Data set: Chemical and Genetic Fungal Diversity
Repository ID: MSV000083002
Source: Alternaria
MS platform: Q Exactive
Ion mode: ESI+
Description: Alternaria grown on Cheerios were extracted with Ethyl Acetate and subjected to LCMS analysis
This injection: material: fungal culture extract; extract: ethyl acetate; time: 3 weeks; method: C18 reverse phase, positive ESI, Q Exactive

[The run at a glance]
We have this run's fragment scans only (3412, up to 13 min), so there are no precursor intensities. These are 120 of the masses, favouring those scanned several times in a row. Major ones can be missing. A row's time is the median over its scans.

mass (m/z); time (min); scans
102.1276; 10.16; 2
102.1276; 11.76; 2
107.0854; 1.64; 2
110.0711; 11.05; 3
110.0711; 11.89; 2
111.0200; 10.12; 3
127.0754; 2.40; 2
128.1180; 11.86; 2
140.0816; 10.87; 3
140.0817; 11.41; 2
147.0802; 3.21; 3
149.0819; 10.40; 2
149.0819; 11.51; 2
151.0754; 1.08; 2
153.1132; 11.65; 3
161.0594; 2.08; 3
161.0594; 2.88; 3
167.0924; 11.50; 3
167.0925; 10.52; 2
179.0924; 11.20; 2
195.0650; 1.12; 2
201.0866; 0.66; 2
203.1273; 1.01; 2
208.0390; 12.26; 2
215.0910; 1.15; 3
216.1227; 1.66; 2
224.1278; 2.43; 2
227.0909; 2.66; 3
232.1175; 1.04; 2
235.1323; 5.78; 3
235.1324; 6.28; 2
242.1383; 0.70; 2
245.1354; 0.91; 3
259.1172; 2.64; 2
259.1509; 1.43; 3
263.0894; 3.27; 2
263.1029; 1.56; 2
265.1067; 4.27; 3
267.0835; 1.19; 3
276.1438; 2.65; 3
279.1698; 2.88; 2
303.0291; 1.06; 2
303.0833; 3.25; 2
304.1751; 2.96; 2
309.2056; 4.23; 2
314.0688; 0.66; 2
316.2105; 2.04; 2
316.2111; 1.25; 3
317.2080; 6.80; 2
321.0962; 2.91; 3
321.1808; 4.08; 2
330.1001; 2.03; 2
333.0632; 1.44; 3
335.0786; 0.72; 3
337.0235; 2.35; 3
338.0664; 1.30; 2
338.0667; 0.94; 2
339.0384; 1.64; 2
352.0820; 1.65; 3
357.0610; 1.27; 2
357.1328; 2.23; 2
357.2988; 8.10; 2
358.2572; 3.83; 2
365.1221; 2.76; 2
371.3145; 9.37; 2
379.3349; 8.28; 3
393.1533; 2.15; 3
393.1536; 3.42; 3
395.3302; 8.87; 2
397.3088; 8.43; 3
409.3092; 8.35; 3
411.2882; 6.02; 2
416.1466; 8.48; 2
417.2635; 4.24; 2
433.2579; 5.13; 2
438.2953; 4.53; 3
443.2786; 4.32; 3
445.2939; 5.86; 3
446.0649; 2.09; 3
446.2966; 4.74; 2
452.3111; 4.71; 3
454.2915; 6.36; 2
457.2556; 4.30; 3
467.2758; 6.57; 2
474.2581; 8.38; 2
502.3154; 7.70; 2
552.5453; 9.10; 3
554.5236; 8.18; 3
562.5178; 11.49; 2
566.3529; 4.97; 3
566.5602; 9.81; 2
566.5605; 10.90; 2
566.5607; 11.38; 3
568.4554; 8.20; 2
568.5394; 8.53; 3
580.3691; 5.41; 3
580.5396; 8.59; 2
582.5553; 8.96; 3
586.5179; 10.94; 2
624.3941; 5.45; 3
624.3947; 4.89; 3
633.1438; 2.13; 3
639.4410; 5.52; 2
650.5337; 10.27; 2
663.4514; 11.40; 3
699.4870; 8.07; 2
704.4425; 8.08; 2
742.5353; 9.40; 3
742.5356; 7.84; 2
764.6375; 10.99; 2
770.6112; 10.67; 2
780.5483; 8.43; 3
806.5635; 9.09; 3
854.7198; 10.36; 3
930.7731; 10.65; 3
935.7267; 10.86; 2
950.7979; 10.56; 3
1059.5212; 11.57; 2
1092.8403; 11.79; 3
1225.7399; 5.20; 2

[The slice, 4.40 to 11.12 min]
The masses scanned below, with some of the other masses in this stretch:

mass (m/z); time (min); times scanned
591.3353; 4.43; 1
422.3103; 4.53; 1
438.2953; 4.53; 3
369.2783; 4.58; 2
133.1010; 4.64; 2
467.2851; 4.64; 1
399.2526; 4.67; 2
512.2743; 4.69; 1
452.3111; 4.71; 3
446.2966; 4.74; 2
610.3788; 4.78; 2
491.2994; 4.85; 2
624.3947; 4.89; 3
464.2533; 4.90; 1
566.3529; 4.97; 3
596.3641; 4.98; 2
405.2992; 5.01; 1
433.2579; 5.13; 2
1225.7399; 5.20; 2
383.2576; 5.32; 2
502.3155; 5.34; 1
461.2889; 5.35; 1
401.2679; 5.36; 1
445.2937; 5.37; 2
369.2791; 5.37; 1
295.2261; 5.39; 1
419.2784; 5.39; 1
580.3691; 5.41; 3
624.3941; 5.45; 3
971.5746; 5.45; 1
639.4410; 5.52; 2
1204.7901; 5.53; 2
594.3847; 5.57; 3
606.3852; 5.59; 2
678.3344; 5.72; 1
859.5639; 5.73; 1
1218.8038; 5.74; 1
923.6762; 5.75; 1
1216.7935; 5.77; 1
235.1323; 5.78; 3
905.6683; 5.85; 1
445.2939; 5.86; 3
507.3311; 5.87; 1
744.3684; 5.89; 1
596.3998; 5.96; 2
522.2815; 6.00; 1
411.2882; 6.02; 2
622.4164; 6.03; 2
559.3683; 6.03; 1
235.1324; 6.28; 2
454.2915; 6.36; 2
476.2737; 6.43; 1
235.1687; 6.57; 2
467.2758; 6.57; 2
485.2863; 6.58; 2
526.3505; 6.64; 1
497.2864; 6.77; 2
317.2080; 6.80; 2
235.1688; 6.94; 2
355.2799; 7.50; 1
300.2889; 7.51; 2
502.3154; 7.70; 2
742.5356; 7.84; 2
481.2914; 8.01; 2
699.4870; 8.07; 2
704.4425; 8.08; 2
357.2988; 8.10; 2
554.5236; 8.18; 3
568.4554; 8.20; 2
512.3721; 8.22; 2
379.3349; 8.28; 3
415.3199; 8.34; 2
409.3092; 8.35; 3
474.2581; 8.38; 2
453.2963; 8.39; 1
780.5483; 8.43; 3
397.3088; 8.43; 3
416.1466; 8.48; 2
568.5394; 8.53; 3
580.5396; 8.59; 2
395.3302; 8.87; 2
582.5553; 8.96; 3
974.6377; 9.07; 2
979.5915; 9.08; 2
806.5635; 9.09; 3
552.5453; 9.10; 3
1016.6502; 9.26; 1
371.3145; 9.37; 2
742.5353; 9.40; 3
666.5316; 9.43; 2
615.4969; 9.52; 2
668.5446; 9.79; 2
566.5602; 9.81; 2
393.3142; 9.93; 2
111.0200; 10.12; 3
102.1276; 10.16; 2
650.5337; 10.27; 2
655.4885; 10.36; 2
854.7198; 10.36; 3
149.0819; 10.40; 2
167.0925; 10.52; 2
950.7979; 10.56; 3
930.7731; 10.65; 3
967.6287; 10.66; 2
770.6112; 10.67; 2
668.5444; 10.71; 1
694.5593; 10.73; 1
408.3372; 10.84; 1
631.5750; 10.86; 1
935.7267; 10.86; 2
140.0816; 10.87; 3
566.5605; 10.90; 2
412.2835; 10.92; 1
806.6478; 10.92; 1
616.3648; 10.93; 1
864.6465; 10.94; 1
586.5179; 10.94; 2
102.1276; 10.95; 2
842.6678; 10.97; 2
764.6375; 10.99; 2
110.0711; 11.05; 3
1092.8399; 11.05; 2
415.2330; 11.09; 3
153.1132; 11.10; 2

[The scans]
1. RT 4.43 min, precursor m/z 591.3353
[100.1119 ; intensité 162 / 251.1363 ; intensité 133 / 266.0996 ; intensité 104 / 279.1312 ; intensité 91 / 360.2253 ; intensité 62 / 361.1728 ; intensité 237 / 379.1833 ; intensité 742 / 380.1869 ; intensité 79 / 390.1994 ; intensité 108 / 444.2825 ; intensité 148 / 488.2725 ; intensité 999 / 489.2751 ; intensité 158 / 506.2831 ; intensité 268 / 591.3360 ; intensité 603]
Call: Ion C28H48N4NaO8+, likely [M+Na]+ of C28H48N4O8; structure open.
Annotated peaks:
- 100.1119: C6H14N+
- 251.1363: C11H20N2NaO3+
- 266.0996: C11H17NNaO5+
- 279.1312: C12H20N2NaO4+
- 360.2253: C18H31N3NaO3+
- 361.1728: C17H26N2NaO5+
- 379.1833: C17H28N2NaO6+
- 390.1994: C18H29N3NaO5+
- 444.2825: C23H39N3NaO4+
- 488.2725: C24H39N3NaO6+
- 506.2831: C24H41N3NaO7+ loss of C4H7NO
- 591.3360: C28H48N4NaO8+ precursor

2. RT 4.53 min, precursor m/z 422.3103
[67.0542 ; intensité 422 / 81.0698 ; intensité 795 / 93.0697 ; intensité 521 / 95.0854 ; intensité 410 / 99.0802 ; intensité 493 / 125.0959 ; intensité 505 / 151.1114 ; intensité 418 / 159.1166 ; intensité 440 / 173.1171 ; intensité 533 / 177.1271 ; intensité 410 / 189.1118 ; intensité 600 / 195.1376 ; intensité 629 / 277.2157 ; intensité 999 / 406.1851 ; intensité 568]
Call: Composition C21H44NO7+; not identified further. Class: Fatty Acyls.
Annotated peaks:
- 67.0542: C5H7+
- 81.0698: C6H9+
- 93.0697: C7H9+
- 95.0854: C7H11+
- 99.0802: C6H11O+
- 125.0959: C8H13O+
- 151.1114: C10H15O+
- 159.1166: C12H15+
- 173.1171: C9H17O3+
- 177.1271: C12H17O+
- 189.1118: C9H17O4+
- 195.1376: C12H19O2+
- 277.2157: C18H29O2+

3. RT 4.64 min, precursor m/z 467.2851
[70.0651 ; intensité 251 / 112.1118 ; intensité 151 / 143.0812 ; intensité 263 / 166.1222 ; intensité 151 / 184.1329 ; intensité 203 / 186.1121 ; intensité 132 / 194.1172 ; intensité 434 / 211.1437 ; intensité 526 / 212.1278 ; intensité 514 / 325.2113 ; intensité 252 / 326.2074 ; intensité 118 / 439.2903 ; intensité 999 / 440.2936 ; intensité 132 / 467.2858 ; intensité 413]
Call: Ion C23H39N4O6+, likely [M+H]+ of C23H38N4O6; structure open. Class: Peptidomimetics.
Annotated peaks:
- 70.0651: C4H8N+
- 112.1118: C7H14N+
- 143.0812: C6H11N2O2+
- 166.1222: C10H16NO+
- 184.1329: C10H18NO2+
- 186.1121: C9H16NO3+
- 194.1172: C11H16NO2+
- 211.1437: C11H19N2O2+
- 212.1278: C11H18NO3+
- 325.2113: C17H29N2O4+
- 326.2074: C16H28N3O4+
- 439.2903: C22H39N4O5+ loss of CO
- 467.2858: C23H39N4O6+ precursor

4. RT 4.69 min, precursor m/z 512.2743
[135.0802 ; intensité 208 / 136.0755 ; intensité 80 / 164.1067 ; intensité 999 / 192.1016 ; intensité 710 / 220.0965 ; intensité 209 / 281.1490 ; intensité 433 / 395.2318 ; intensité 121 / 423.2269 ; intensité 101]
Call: Ion C28H38N3O6+, likely [M+H]+ of C28H37N3O6; structure open. Class: Carboxylic acids and derivatives.
Annotated peaks:
- 135.0802: C9H11O+
- 136.0755: C8H10NO+
- 164.1067: C10H14NO+
- 192.1016: C11H14NO2+
- 220.0965: C12H14NO3+
- 281.1490: C14H21N2O4+
- 395.2318: C24H31N2O3+
- 423.2269: C25H31N2O4+ loss of C3H7NO2

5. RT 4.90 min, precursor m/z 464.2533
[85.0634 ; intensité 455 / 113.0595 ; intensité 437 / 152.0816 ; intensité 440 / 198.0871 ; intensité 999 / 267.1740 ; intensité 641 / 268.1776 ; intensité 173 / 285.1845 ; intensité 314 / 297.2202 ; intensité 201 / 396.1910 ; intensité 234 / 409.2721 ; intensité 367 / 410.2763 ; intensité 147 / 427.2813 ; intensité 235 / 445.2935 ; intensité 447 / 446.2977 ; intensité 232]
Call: Ion formula probably C27H34N3O4+.
Annotated peaks:
- 113.0595: C6H9O2+
- 152.0816: C7H10N3O+
- 198.0871: C8H12N3O3+
- 267.1740: C19H23O+
- 285.1845: C19H25O2+
- 297.2202: C21H29O+
- 396.1910: C22H26N3O4+ loss of C5H8

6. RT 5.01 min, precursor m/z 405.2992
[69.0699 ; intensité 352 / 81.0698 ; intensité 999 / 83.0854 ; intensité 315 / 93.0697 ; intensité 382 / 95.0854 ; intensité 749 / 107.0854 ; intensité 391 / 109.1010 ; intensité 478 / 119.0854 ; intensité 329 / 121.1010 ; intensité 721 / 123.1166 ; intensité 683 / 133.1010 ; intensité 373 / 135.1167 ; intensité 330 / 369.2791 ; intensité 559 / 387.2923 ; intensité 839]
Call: Composition C25H41O4+; not identified further.
Annotated peaks:
- 69.0699: C5H9+
- 81.0698: C6H9+
- 83.0854: C6H11+
- 93.0697: C7H9+
- 95.0854: C7H11+
- 107.0854: C8H11+
- 109.1010: C8H13+
- 119.0854: C9H11+
- 121.1010: C9H13+
- 123.1166: C9H15+
- 133.1010: C10H13+
- 135.1167: C10H15+
- 369.2791: C25H37O2+ loss of 2 H2O

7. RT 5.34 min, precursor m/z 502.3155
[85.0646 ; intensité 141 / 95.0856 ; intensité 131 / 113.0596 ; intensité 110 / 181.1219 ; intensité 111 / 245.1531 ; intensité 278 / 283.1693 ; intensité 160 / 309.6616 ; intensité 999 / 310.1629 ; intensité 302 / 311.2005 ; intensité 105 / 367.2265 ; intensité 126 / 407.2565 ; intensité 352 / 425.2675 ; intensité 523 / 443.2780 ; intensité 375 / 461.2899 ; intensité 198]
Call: Ion formula probably C29H44NO6+.
Annotated peaks:
- 85.0646: C5H9O+
- 95.0856: C7H11+
- 113.0596: C6H9O2+
- 181.1219: C11H17O2+
- 245.1531: C16H21O2+
- 283.1693: C19H23O2+
- 311.2005: C21H27O2+
- 367.2265: C24H31O3+
- 407.2565: C27H35O3+
- 425.2675: C27H37O4+ loss of C2H7NO2
- 443.2780: C27H39O5+ loss of C2H5NO
- 461.2899: C27H41O6+ loss of C2H3N

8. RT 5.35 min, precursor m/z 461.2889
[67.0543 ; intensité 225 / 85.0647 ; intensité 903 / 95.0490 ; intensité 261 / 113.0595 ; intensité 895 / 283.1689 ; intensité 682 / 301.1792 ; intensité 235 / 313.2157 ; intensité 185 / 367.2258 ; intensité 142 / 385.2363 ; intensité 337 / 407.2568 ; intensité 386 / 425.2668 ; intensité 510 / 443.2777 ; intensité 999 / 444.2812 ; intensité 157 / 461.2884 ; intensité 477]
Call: Composition C27H41O6+; not identified further.
Annotated peaks:
- 67.0543: C5H7+
- 85.0647: C5H9O+
- 95.0490: C6H7O+
- 113.0595: C6H9O2+
- 283.1689: C19H23O2+
- 301.1792: C19H25O3+
- 313.2157: C21H29O2+
- 367.2258: C24H31O3+
- 385.2363: C24H33O4+ loss of C3H8O2
- 407.2568: C27H35O3+ loss of 3 H2O
- 425.2668: C27H37O4+ loss of 2 H2O
- 443.2777: C27H39O5+ loss of H2O
- 461.2884: C27H41O6+ precursor

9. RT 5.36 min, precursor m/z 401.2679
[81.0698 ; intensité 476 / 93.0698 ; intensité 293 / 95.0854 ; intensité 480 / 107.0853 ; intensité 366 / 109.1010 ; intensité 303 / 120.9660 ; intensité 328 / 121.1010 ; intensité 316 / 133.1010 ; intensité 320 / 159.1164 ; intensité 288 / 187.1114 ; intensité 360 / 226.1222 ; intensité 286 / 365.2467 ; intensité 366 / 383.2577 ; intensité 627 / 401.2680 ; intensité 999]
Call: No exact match. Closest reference: Bufalin, CC12CCC(O)CC1CCC1C2CCC2(C)C(c3ccc(=O)oc3)CCC12O ([M+H]+ 387.2530), shifted by +14.0157 (+CH2). Ion C25H37O4+, neutral C25H36O4. The scaffold is a hypothesis.
Annotated peaks:
- 81.0698: C6H9+
- 93.0698: C7H9+
- 95.0854: C7H11+
- 107.0853: C8H11+
- 109.1010: C8H13+
- 121.1010: C9H13+
- 133.1010: C10H13+
- 159.1164: C12H15+
- 187.1114: C13H15O+
- 365.2467: C25H33O2+ loss of 2 H2O
- 383.2577: C25H35O3+ loss of H2O
- 401.2680: C25H37O4+ precursor

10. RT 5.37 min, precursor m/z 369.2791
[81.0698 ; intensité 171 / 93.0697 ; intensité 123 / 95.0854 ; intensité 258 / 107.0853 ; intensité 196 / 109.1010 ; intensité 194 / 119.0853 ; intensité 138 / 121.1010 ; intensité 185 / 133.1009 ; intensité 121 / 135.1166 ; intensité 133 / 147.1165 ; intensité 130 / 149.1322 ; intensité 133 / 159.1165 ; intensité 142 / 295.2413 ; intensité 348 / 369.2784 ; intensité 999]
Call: Composition C25H37O2+; not identified further.
Annotated peaks:
- 81.0698: C6H9+
- 93.0697: C7H9+
- 95.0854: C7H11+
- 107.0853: C8H11+
- 109.1010: C8H13+
- 119.0853: C9H11+
- 121.1010: C9H13+
- 133.1009: C10H13+
- 135.1166: C10H15+
- 147.1165: C11H15+
- 149.1322: C11H17+
- 159.1165: C12H15+
- 295.2413: C22H31+ loss of C3H6O2
- 369.2784: C25H37O2+ precursor

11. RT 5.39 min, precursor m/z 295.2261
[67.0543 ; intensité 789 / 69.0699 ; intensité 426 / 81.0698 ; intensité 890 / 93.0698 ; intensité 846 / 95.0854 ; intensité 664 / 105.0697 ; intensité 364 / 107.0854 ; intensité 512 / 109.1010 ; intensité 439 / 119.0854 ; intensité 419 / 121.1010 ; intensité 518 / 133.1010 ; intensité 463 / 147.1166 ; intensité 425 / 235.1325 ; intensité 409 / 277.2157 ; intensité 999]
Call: Composition C18H31O3+; not identified further.
Annotated peaks:
- 67.0543: C5H7+
- 69.0699: C5H9+
- 81.0698: C6H9+
- 93.0698: C7H9+
- 95.0854: C7H11+
- 105.0697: C8H9+
- 107.0854: C8H11+
- 109.1010: C8H13+
- 119.0854: C9H11+
- 121.1010: C9H13+
- 133.1010: C10H13+
- 147.1166: C11H15+
- 277.2157: C18H29O2+ loss of H2O

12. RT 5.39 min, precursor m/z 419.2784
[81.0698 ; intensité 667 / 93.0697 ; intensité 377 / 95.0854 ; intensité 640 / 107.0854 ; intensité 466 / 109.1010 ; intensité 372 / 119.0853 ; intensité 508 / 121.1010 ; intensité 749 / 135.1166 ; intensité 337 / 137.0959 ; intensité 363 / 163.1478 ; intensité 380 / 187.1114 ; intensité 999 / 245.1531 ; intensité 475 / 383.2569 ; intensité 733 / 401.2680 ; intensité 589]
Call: Ion C25H39O5+, likely [M+H]+ of C25H38O5; structure open.
Annotated peaks:
- 81.0698: C6H9+
- 93.0697: C7H9+
- 95.0854: C7H11+
- 107.0854: C8H11+
- 109.1010: C8H13+
- 119.0853: C9H11+
- 121.1010: C9H13+
- 135.1166: C10H15+
- 137.0959: C9H13O+
- 163.1478: C12H19+
- 187.1114: C13H15O+
- 245.1531: C16H21O2+
- 383.2569: C25H35O3+ loss of 2 H2O
- 401.2680: C25H37O4+ loss of H2O

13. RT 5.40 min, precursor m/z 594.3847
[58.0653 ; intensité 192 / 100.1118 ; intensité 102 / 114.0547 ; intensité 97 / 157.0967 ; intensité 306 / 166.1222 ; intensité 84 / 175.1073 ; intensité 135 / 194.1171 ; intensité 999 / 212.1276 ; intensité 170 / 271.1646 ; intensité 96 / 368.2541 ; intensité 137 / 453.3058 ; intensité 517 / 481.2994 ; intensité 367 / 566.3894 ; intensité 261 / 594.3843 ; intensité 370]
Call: Composition C30H52N5O7+; not identified further. Class: Peptidomimetics.
Annotated peaks:
- 58.0653: C3H8N+
- 100.1118: C6H14N+
- 114.0547: C5H8NO2+
- 157.0967: C7H13N2O2+
- 166.1222: C10H16NO+
- 175.1073: C7H15N2O3+
- 194.1171: C11H16NO2+
- 212.1276: C11H18NO3+
- 271.1646: C13H23N2O4+
- 368.2541: C19H34N3O4+
- 453.3058: C23H41N4O5+
- 481.2994: C24H41N4O6+
- 566.3894: C29H52N5O6+ loss of CO
- 594.3843: C30H52N5O7+ precursor

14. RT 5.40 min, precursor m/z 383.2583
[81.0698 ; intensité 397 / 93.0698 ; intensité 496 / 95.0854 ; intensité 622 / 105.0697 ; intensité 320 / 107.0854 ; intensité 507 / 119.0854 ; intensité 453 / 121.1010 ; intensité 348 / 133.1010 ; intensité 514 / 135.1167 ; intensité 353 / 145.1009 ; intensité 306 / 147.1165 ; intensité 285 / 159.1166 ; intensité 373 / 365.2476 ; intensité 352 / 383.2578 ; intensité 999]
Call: Elutes with scan 12, and together they fit one molecule, C25H38O5, as [M+H]+ there and [M+H-2H2O]+ here. So this ion is probably C25H35O3+.
Annotated peaks:
- 81.0698: C6H9+
- 93.0698: C7H9+
- 95.0854: C7H11+
- 105.0697: C8H9+
- 107.0854: C8H11+
- 119.0854: C9H11+
- 121.1010: C9H13+
- 133.1010: C10H13+
- 135.1167: C10H15+
- 145.1009: C11H13+
- 147.1165: C11H15+
- 159.1166: C12H15+
- 365.2476: C25H33O2+ loss of H2O
- 383.2578: C25H35O3+ precursor

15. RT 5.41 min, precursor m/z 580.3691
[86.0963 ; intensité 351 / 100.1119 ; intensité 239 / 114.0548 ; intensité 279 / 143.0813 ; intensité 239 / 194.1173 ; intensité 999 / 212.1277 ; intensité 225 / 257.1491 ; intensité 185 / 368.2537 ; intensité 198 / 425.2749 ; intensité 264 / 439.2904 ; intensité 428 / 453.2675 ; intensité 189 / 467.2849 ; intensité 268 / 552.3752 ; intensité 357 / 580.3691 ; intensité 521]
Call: Composition C29H50N5O7+; not identified further.
Annotated peaks:
- 86.0963: C5H12N+
- 100.1119: C6H14N+
- 114.0548: C5H8NO2+
- 143.0813: C6H11N2O2+
- 194.1173: C11H16NO2+
- 212.1277: C11H18NO3+
- 257.1491: C12H21N2O4+
- 368.2537: C19H34N3O4+
- 425.2749: C21H37N4O5+
- 439.2904: C22H39N4O5+
- 467.2849: C23H39N4O6+
- 552.3752: C28H50N5O6+ loss of CO
- 580.3691: C29H50N5O7+ precursor

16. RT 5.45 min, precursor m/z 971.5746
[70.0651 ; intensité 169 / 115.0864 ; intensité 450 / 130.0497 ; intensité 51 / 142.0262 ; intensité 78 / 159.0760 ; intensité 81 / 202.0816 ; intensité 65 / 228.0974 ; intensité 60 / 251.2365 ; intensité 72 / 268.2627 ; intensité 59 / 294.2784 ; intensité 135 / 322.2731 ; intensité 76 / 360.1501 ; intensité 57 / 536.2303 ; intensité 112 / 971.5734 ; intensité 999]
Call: Ion C44H79N10O14+, likely [M+H]+ of C44H78N10O14; structure open.
Annotated peaks:
- 70.0651: C4H8N+
- 115.0864: C5H11N2O+
- 130.0497: C5H8NO3+
- 159.0760: C6H11N2O3+
- 202.0816: C7H12N3O4+
- 228.0974: C9H14N3O4+
- 251.2365: C17H31O+
- 268.2627: C17H34NO+
- 294.2784: C19H36NO+
- 322.2731: C20H36NO2+
- 536.2303: C19H34N7O11+
- 971.5734: C44H79N10O14+ precursor

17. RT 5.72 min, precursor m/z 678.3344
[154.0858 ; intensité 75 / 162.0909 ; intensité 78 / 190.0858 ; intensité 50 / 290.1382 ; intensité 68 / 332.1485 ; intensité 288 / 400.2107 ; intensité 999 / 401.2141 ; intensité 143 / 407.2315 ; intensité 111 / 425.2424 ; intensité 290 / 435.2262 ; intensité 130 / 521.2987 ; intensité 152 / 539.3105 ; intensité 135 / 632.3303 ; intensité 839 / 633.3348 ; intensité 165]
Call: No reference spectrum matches. Ranked ion formulas (unconfirmed): C35H49N3NaO9+ 0.22. Neutral losses: CH2O2 to 632.3303. Low-mass fragments fit 154.0858 C8H12NO2+.

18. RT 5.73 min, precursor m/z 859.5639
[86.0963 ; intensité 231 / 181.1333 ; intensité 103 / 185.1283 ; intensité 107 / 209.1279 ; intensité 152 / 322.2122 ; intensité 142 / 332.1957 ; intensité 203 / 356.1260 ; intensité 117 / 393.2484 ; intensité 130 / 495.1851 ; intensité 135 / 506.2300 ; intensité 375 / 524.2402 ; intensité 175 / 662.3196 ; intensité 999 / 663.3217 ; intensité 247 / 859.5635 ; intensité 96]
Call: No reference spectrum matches. Formula: undetermined. Low-mass fragments fit 86.0963 C5H12N+.

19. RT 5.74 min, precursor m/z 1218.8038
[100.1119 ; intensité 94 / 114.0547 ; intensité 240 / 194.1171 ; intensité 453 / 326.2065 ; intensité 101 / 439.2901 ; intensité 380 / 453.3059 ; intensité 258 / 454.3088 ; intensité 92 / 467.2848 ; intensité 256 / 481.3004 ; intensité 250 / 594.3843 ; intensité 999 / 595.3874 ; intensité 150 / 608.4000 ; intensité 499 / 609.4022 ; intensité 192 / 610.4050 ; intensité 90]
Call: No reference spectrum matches. Formula: undetermined. Low-mass fragments fit 114.0547 C5H8NO2+, 100.1119 C6H14N+.

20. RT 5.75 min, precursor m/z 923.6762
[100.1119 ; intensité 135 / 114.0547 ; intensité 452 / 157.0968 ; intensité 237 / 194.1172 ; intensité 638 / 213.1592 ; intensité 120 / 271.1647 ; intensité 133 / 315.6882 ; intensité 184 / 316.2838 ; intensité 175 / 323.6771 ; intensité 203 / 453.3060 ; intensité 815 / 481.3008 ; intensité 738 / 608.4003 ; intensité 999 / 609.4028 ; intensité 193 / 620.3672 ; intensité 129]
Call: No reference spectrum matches. Formula: undetermined. Low-mass fragments fit 157.0968 C7H13N2O2+, 114.0547 C5H8NO2+, 100.1119 C6H14N+.

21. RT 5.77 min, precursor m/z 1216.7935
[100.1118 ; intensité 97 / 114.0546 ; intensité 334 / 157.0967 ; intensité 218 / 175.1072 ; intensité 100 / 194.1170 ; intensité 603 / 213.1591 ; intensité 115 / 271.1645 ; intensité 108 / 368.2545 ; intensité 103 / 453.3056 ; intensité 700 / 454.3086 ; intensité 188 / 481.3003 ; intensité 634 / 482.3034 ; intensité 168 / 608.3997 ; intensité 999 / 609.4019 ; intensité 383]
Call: Composition C62H107N10O14+; not identified further. What was isolated is the M+1 isotope of that ion.

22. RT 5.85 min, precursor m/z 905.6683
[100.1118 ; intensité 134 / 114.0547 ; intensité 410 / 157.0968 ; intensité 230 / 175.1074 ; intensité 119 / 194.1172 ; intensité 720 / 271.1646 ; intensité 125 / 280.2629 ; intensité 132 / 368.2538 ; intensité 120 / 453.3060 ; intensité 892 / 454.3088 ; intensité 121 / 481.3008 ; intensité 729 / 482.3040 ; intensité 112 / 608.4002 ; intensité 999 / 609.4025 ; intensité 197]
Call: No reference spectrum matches. Formula: undetermined. Low-mass fragments fit 157.0968 C7H13N2O2+, 114.0547 C5H8NO2+, 100.1118 C6H14N+.

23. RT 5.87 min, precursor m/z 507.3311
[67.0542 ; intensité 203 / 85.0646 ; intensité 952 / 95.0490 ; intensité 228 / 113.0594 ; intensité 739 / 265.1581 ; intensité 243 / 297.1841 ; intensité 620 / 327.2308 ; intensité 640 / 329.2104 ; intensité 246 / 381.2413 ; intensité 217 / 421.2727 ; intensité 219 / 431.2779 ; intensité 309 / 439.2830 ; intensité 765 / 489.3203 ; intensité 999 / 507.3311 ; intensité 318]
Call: Ion C29H47O7+, likely [M+H]+ of C29H46O7; structure open.
Annotated peaks:
- 67.0542: C5H7+
- 85.0646: C5H9O+
- 95.0490: C6H7O+
- 113.0594: C6H9O2+
- 265.1581: C19H21O+
- 327.2308: C22H31O2+
- 329.2104: C21H29O3+
- 421.2727: C28H37O3+
- 431.2779: C26H39O5+ loss of C3H8O2
- 439.2830: C28H39O4+
- 489.3203: C29H45O6+ loss of H2O
- 507.3311: C29H47O7+ precursor

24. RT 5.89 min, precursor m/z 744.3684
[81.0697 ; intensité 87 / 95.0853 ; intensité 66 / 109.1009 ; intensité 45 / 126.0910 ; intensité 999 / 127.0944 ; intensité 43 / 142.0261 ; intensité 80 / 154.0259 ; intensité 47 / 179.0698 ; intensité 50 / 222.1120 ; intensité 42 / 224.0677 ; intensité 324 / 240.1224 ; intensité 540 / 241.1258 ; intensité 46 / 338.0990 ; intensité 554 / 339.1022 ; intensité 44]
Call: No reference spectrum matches. Ranked ion formulas (unconfirmed): C38H54N3O12+ 0.10. Low-mass fragments fit 126.0910 C7H12NO+, 95.0853 C7H11+, 81.0697 C6H9+.

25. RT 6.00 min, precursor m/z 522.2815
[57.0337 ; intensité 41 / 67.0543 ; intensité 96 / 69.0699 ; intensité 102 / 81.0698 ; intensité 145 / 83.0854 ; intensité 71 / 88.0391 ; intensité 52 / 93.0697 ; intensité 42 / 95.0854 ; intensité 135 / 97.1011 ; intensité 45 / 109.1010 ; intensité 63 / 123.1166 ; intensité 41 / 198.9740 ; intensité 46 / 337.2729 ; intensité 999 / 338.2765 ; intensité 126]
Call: Composition C24H45NO9P+; not identified further. Class: Glycerophospholipids.
Annotated peaks:
- 57.0337: C3H5O+
- 67.0543: C5H7+
- 69.0699: C5H9+
- 81.0698: C6H9+
- 83.0854: C6H11+
- 88.0391: C3H6NO2+
- 93.0697: C7H9+
- 95.0854: C7H11+
- 97.1011: C7H13+
- 109.1010: C8H13+
- 123.1166: C9H15+
- 337.2729: C21H37O3+

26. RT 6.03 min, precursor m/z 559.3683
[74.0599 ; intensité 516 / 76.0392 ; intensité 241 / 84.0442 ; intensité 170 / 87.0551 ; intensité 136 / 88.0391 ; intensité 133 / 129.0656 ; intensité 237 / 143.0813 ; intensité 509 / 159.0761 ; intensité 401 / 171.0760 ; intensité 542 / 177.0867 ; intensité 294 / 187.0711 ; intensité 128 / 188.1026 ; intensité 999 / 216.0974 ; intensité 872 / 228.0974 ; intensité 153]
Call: Ion C27H51N4O8+, likely [M+H]+ of C27H50N4O8; structure open. Class: Carboxylic acids and derivatives.
Annotated peaks:
- 74.0599: C3H8NO+
- 76.0392: C2H6NO2+
- 84.0442: C4H6NO+
- 87.0551: C3H7N2O+
- 88.0391: C3H6NO2+
- 129.0656: C5H9N2O2+
- 143.0813: C6H11N2O2+
- 159.0761: C6H11N2O3+
- 171.0760: C7H11N2O3+
- 177.0867: C6H13N2O4+
- 187.0711: C7H11N2O4+
- 188.1026: C7H14N3O3+
- 216.0974: C8H14N3O4+
- 228.0974: C9H14N3O4+

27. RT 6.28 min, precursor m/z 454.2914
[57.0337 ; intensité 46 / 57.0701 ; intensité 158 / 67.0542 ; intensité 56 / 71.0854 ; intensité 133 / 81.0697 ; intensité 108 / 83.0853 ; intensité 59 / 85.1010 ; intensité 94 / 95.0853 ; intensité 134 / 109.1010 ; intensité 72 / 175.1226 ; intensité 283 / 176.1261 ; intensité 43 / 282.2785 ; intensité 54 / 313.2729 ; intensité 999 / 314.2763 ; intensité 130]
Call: [M+H]+ of LPE 16:0, C21H44NO7P (rule-based lipid annotation).
Annotated peaks:
- 57.0337: C3H5O+
- 57.0701: C4H9+
- 67.0542: C5H7+
- 71.0854: C5H11+
- 81.0697: C6H9+
- 83.0853: C6H11+
- 85.1010: C6H13+
- 95.0853: C7H11+
- 109.1010: C8H13+
- 282.2785: C18H36NO+
- 313.2729: C19H37O3+

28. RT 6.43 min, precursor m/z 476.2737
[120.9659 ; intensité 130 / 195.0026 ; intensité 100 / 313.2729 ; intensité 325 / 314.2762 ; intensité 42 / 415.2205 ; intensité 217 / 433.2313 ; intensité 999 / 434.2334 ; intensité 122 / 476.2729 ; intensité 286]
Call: Elutes with scan 27, and together they fit one molecule, C21H44NO7P, as [M+H]+ there and [M+Na]+ here. [M+Na]+ of LPE 16:0, C21H44NO7P; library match, given at the level the spectrum supports. Class: lysophosphatidylethanolamine.
Annotated peaks:
- 195.0026: C3H9NaO6P+
- 313.2729: C19H37O3+
- 415.2205: C19H37NaO6P+ loss of C2H7NO
- 433.2313: C19H39NaO7P+ loss of C2H5N
- 476.2729: C21H44NNaO7P+ precursor

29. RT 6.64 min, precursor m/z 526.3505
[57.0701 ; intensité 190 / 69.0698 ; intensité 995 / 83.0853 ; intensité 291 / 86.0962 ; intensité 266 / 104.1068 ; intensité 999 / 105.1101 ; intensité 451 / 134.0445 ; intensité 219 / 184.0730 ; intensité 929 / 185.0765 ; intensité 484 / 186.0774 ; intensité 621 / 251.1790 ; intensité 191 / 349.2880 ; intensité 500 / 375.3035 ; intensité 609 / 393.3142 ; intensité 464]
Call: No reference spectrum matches. Ranked ion formulas (unconfirmed): C32H48NO5+ 0.15. Low-mass fragments fit 104.1068 C5H14NO+, 86.0962 C5H12N+, 83.0853 C6H11+, 69.0698 C5H9+, 57.0701 C4H9+.

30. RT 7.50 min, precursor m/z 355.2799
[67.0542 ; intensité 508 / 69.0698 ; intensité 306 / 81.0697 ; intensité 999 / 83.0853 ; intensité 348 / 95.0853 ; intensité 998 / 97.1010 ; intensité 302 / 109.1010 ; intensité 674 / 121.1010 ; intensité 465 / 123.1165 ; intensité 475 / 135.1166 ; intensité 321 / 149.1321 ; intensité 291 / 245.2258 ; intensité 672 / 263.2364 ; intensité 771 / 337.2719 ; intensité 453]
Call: Ion formula probably C19H40NaO4+. A better scan would help confirm this.
Annotated peaks:
- 67.0542: C5H7+
- 69.0698: C5H9+
- 81.0697: C6H9+
- 83.0853: C6H11+
- 95.0853: C7H11+
- 97.1010: C7H13+
- 109.1010: C8H13+
- 121.1010: C9H13+
- 123.1165: C9H15+
- 135.1166: C10H15+
- 149.1321: C11H17+
- 245.2258: C18H29+
- 263.2364: C18H31O+
- 337.2719: C19H38NaO3+ loss of H2O

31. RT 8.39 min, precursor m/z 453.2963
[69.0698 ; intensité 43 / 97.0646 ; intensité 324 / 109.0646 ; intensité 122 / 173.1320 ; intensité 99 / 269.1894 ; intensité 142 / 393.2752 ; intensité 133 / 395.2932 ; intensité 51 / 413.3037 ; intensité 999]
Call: Ion formula probably C29H41O4+.
Annotated peaks:
- 69.0698: C5H9+
- 97.0646: C6H9O+
- 109.0646: C7H9O+
- 173.1320: C13H17+
- 269.1894: C19H25O+
- 395.2932: C27H39O2+ loss of C2H2O2

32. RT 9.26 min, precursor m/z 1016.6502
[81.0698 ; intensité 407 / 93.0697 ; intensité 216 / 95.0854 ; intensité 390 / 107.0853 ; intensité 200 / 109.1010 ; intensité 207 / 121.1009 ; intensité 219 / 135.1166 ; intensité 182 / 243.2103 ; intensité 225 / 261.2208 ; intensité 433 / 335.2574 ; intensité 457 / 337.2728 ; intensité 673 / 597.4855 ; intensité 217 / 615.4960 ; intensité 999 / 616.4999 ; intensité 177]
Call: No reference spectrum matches. Formula: undetermined. Low-mass fragments fit 135.1166 C10H15+, 121.1009 C9H13+, 109.1010 C8H13+, 107.0853 C8H11+, 95.0854 C7H11+, 93.0697 C7H9+, 81.0698 C6H9+.

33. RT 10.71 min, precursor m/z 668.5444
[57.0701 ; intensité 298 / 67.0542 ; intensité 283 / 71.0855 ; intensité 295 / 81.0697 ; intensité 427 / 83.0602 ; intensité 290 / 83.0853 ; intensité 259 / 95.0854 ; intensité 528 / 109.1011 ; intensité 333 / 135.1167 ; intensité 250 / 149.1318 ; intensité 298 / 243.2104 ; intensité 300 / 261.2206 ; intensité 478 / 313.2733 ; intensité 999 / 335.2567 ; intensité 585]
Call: Ion formula probably C39H74NO7+.
Annotated peaks:
- 57.0701: C4H9+
- 67.0542: C5H7+
- 71.0855: C5H11+
- 81.0697: C6H9+
- 83.0853: C6H11+
- 95.0854: C7H11+
- 109.1011: C8H13+
- 135.1167: C10H15+
- 149.1318: C11H17+
- 243.2104: C18H27+
- 261.2206: C18H29O+
- 313.2733: C19H37O3+
- 335.2567: C21H35O3+

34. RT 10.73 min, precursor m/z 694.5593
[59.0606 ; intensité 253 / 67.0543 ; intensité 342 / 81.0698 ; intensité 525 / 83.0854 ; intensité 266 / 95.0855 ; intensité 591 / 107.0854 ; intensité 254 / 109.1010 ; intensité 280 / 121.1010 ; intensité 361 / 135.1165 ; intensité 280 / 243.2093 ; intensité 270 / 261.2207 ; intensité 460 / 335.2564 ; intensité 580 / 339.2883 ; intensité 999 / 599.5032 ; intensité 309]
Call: Ion formula probably C41H76NO7+.
Annotated peaks:
- 67.0543: C5H7+
- 81.0698: C6H9+
- 83.0854: C6H11+
- 95.0855: C7H11+
- 107.0854: C8H11+
- 109.1010: C8H13+
- 121.1010: C9H13+
- 135.1165: C10H15+
- 243.2093: C18H27+
- 261.2207: C18H29O+
- 335.2564: C21H35O3+
- 339.2883: C21H39O3+
- 599.5032: C39H67O4+

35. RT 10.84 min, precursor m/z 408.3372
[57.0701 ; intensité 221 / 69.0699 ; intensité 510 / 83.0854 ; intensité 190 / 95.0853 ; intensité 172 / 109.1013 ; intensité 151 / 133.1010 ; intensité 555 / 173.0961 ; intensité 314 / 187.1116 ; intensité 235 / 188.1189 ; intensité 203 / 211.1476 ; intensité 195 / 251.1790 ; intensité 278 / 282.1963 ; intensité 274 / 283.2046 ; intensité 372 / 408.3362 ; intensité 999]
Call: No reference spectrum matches. Formula: undetermined. Low-mass fragments fit 133.1010 C10H13+, 109.1013 C8H13+, 95.0853 C7H11+, 83.0854 C6H11+, 69.0699 C5H9+, 57.0701 C4H9+.

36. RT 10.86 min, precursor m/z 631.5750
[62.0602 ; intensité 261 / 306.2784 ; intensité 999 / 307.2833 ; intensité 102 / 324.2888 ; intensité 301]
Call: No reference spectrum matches. Ranked ion formulas (unconfirmed): C40H75N2O3+ 0.69. The first would be C40H74N2O3 as [M+H]+. Under C40H75N2O3+: assigned product ions: 324.2888 C20H38NO2+, 306.2784 C20H36NO+, 62.0602 C2H8NO+.

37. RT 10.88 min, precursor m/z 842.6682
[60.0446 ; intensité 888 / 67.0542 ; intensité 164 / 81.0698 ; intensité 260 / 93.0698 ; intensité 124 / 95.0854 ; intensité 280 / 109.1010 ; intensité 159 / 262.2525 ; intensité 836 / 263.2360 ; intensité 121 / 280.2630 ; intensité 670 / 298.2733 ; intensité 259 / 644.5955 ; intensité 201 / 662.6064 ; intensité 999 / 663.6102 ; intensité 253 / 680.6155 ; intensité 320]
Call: Probably HexCer 42:2;O4, C48H91NO10, as [M+H]+.
Annotated peaks:
- 60.0446: C2H6NO+
- 67.0542: C5H7+
- 81.0698: C6H9+
- 93.0698: C7H9+
- 95.0854: C7H11+
- 109.1010: C8H13+
- 262.2525: C18H32N+
- 263.2360: C18H31O+
- 280.2630: C18H34NO+
- 298.2733: C18H36NO2+
- 644.5955: C42H78NO3+
- 662.6064: C42H80NO4+
- 680.6155: C42H82NO5+

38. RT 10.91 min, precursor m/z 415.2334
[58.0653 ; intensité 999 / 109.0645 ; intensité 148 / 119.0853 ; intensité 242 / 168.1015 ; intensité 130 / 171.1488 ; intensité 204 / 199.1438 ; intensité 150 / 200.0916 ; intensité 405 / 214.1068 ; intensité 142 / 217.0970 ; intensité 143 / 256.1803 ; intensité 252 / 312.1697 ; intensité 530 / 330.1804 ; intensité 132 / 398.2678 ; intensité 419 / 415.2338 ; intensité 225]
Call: [M+H]+ of C22H30N4O4; probably Tentoxin, CC(C)CC1NC(=O)C(C)N(C)C(=O)CNC(=O)C(=Cc2ccccc2)N(C)C1=O or a near isomer. Class: Carboxylic acids and derivatives.
Annotated peaks:
- 58.0653: C3H8N+
- 109.0645: C7H9O+
- 119.0853: C9H11+
- 168.1015: C9H14NO2+
- 171.1488: C9H19N2O+
- 199.1438: C10H19N2O2+
- 200.0916: C9H14NO4+
- 214.1068: C10H16NO4+
- 217.0970: C12H13N2O2+
- 256.1803: C16H22N3+
- 312.1697: C18H22N3O2+
- 330.1804: C18H24N3O3+ loss of C4H7NO
- 415.2338: C22H31N4O4+ precursor

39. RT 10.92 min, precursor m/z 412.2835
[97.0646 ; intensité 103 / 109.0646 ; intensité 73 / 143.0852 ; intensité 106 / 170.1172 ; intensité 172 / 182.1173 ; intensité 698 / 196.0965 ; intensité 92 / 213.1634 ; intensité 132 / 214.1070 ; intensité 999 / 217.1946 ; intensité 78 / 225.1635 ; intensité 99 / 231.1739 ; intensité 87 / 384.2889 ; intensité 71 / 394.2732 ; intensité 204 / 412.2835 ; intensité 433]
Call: Composition C26H38NO3+; not identified further. Class: Prenol lipids.
Annotated peaks:
- 97.0646: C6H9O+
- 109.0646: C7H9O+
- 143.0852: C11H11+
- 170.1172: C9H16NO2+
- 182.1173: C10H16NO2+
- 196.0965: C10H14NO3+
- 213.1634: C16H21+
- 217.1946: C16H25+
- 225.1635: C17H21+
- 231.1739: C16H23O+
- 384.2889: C25H38NO2+ loss of CO
- 394.2732: C26H36NO2+ loss of H2O
- 412.2835: C26H38NO3+ precursor

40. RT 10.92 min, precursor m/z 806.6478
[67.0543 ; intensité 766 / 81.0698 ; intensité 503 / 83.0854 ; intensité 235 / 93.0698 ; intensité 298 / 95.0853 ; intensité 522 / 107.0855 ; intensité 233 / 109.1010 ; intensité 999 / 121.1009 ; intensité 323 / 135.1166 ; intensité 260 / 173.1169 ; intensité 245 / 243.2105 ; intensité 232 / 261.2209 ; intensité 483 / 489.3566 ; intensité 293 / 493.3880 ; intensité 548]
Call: Ion formula probably C48H88NO8+.
Annotated peaks:
- 67.0543: C5H7+
- 81.0698: C6H9+
- 83.0854: C6H11+
- 93.0698: C7H9+
- 95.0853: C7H11+
- 107.0855: C8H11+
- 109.1010: C8H13+
- 121.1009: C9H13+
- 135.1166: C10H15+
- 173.1169: C9H17O3+
- 243.2105: C18H27+
- 261.2209: C18H29O+
- 489.3566: C30H49O5+
- 493.3880: C30H53O5+

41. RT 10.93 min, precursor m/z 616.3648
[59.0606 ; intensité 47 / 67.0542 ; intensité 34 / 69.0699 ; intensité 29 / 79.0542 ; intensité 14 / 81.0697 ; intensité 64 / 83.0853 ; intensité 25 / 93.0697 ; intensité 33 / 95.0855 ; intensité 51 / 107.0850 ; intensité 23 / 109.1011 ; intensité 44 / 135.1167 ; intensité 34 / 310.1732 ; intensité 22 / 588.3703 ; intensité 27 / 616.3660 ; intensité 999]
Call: Ion C30H51N5NaO7+, likely [M+Na]+ of C30H51N5O7; structure open. Another ion of the same compound would help confirm this.
Annotated peaks:
- 59.0606: C2H7N2+
- 67.0542: C5H7+
- 69.0699: C5H9+
- 79.0542: C6H7+
- 81.0697: C6H9+
- 83.0853: C6H11+
- 93.0697: C7H9+
- 95.0855: C7H11+
- 107.0850: C8H11+
- 109.1011: C8H13+
- 135.1167: C10H15+
- 310.1732: C13H25N3NaO4+
- 588.3703: C29H51N5NaO6+ loss of CO
- 616.3660: C30H51N5NaO7+ precursor

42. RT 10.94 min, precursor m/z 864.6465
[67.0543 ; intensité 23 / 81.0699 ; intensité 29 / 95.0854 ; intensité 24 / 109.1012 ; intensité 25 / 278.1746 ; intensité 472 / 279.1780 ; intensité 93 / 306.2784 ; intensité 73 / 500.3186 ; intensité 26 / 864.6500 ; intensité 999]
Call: Elutes with scan 37, and the two masses fit one molecule, C48H91NO10, as [M+H]+ there and [M+Na]+ here. Going by this scan only: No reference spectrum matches. Formula: undetermined. Low-mass fragments fit 109.1012 C8H13+, 95.0854 C7H11+, 81.0699 C6H9+.

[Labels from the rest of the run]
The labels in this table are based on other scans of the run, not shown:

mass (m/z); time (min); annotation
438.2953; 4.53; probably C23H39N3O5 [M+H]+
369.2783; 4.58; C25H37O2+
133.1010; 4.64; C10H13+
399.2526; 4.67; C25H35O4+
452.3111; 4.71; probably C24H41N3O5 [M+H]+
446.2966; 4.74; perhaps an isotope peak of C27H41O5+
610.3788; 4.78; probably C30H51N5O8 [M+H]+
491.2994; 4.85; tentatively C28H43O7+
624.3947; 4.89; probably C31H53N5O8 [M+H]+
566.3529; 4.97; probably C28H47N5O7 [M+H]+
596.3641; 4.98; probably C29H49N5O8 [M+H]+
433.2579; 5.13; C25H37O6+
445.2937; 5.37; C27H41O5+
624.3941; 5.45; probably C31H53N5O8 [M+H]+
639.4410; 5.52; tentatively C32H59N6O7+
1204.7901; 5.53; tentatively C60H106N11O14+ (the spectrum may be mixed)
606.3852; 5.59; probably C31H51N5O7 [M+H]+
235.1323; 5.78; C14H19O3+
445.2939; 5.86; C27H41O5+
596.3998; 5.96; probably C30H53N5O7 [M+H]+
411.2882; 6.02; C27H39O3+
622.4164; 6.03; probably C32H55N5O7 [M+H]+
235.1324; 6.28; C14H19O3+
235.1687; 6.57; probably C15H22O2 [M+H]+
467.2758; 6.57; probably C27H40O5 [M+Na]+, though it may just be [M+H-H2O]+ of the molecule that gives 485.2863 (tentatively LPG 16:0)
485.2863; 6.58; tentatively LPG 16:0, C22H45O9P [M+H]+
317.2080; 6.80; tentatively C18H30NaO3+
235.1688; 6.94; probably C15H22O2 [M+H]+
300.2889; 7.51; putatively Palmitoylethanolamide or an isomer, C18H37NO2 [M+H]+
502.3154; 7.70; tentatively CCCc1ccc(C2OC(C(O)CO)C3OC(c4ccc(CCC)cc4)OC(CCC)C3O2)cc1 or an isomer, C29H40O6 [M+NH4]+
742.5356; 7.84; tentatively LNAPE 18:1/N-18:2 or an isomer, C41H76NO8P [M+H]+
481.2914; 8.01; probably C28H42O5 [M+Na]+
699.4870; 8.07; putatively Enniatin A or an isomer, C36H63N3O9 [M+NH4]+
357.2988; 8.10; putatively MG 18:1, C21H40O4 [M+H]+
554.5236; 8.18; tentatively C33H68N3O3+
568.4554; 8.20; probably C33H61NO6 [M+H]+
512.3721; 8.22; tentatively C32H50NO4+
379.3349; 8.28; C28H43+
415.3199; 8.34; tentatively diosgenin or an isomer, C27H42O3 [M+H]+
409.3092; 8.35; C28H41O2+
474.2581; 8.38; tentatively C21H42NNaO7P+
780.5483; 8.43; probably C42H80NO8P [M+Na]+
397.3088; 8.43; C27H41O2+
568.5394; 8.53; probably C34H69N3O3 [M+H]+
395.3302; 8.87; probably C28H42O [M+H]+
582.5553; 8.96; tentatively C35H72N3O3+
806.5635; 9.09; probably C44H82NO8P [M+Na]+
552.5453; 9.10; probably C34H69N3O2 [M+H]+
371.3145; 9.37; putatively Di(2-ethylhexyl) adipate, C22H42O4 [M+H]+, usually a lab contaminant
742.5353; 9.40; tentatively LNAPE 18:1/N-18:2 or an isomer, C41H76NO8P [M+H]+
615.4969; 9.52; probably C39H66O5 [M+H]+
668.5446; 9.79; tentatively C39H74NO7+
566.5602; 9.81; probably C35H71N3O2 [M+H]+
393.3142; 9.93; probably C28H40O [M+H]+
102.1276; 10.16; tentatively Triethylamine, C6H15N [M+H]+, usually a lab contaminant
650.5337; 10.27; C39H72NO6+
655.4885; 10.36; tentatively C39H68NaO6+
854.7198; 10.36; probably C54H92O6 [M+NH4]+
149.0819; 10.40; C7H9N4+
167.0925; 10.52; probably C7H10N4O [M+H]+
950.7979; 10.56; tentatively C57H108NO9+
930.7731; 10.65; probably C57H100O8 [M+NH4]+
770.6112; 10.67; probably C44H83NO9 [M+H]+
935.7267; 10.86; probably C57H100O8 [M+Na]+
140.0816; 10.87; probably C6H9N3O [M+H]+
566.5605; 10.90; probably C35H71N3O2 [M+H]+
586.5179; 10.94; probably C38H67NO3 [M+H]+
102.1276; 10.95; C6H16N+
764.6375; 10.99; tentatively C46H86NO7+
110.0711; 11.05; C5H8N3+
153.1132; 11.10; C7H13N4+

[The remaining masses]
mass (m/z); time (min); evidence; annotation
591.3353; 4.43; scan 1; probably C28H48N4O8 [M+Na]+
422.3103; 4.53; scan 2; C21H44NO7+
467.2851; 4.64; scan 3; probably C23H38N4O6 [M+H]+
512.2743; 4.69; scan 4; probably C28H37N3O6 [M+H]+
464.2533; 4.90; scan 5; tentatively C27H34N3O4+
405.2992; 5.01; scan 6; C25H41O4+
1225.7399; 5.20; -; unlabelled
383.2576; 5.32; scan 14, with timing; probably [M+H-2H2O]+ of the molecule that gives 419.2784 (C25H38O5)
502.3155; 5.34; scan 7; tentatively C29H44NO6+
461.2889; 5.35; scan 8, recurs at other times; C27H41O6+ (perhaps background, or a peak's tail)
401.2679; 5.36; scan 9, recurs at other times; probably C25H36O4 [M+H]+ (perhaps background, or a peak's tail)
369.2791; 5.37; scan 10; C25H37O2+
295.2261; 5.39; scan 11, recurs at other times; C18H31O3+ (perhaps background, or a peak's tail)
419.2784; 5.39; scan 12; probably C25H38O5 [M+H]+
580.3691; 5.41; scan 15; C29H50N5O7+
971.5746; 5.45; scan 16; probably C44H78N10O14 [M+H]+
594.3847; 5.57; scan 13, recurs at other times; C30H52N5O7+ (perhaps background, or a peak's tail)
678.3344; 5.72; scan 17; unlabelled
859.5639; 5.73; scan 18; unlabelled
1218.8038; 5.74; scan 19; unlabelled
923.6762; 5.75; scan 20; unlabelled
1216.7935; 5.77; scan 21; perhaps an isotope peak of C62H107N10O14+
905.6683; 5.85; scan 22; unlabelled
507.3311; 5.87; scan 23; probably C29H46O7 [M+H]+
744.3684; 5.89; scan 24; unlabelled
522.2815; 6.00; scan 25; C24H45NO9P+
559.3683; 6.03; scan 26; probably C27H50N4O8 [M+H]+
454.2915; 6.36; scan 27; LPE 16:0, C21H44NO7P [M+H]+
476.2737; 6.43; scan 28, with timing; probably [M+Na]+ of the molecule that gives 454.2915 (LPE 16:0)
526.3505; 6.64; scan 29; unlabelled
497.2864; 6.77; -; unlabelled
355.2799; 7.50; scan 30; tentatively C19H40NaO4+
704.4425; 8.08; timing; probably [M+Na]+ of the molecule that gives 699.4870 (putatively Enniatin A or an isomer)
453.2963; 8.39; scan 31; tentatively C29H41O4+
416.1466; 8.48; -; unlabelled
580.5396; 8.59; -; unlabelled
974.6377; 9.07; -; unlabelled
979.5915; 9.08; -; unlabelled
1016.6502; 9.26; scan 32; unlabelled
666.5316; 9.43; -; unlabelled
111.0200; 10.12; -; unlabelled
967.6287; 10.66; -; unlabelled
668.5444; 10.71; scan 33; tentatively C39H74NO7+
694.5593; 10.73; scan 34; tentatively C41H76NO7+
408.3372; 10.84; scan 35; unlabelled
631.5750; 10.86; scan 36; unlabelled
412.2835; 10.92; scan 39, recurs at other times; C26H38NO3+ (perhaps background, or a peak's tail)
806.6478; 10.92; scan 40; tentatively C48H88NO8+
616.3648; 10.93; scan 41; probably C30H51N5O7 [M+Na]+
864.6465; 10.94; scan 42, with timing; probably [M+Na]+ of the molecule that gives 842.6678 (likely HexCer 42:2;O4)
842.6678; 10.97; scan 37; likely HexCer 42:2;O4, C48H91NO10 [M+H]+
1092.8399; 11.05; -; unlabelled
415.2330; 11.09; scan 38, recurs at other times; likely Tentoxin or an isomer, C22H30N4O4 [M+H]+ (perhaps background, or a peak's tail)

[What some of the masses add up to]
- At 5.39 min, 2 masses probably come from one molecule, C25H38O5: 419.2784 [M+H]+ and 383.2576 [M+H-2H2O]+.
- At 6.36 min, 2 masses probably come from one molecule, LPE 16:0 (C21H44NO7P): 454.2915 [M+H]+ and 476.2737 [M+Na]+.
- At 8.07 min, 2 masses probably come from one molecule, putatively Enniatin A or an isomer (C36H63N3O9): 699.4870 [M+NH4]+ and 704.4425 [M+Na]+.
- At 10.97 min, 2 masses probably come from one molecule, likely HexCer 42:2;O4 (C48H91NO10): 842.6678 [M+H]+ and 864.6465 [M+Na]+.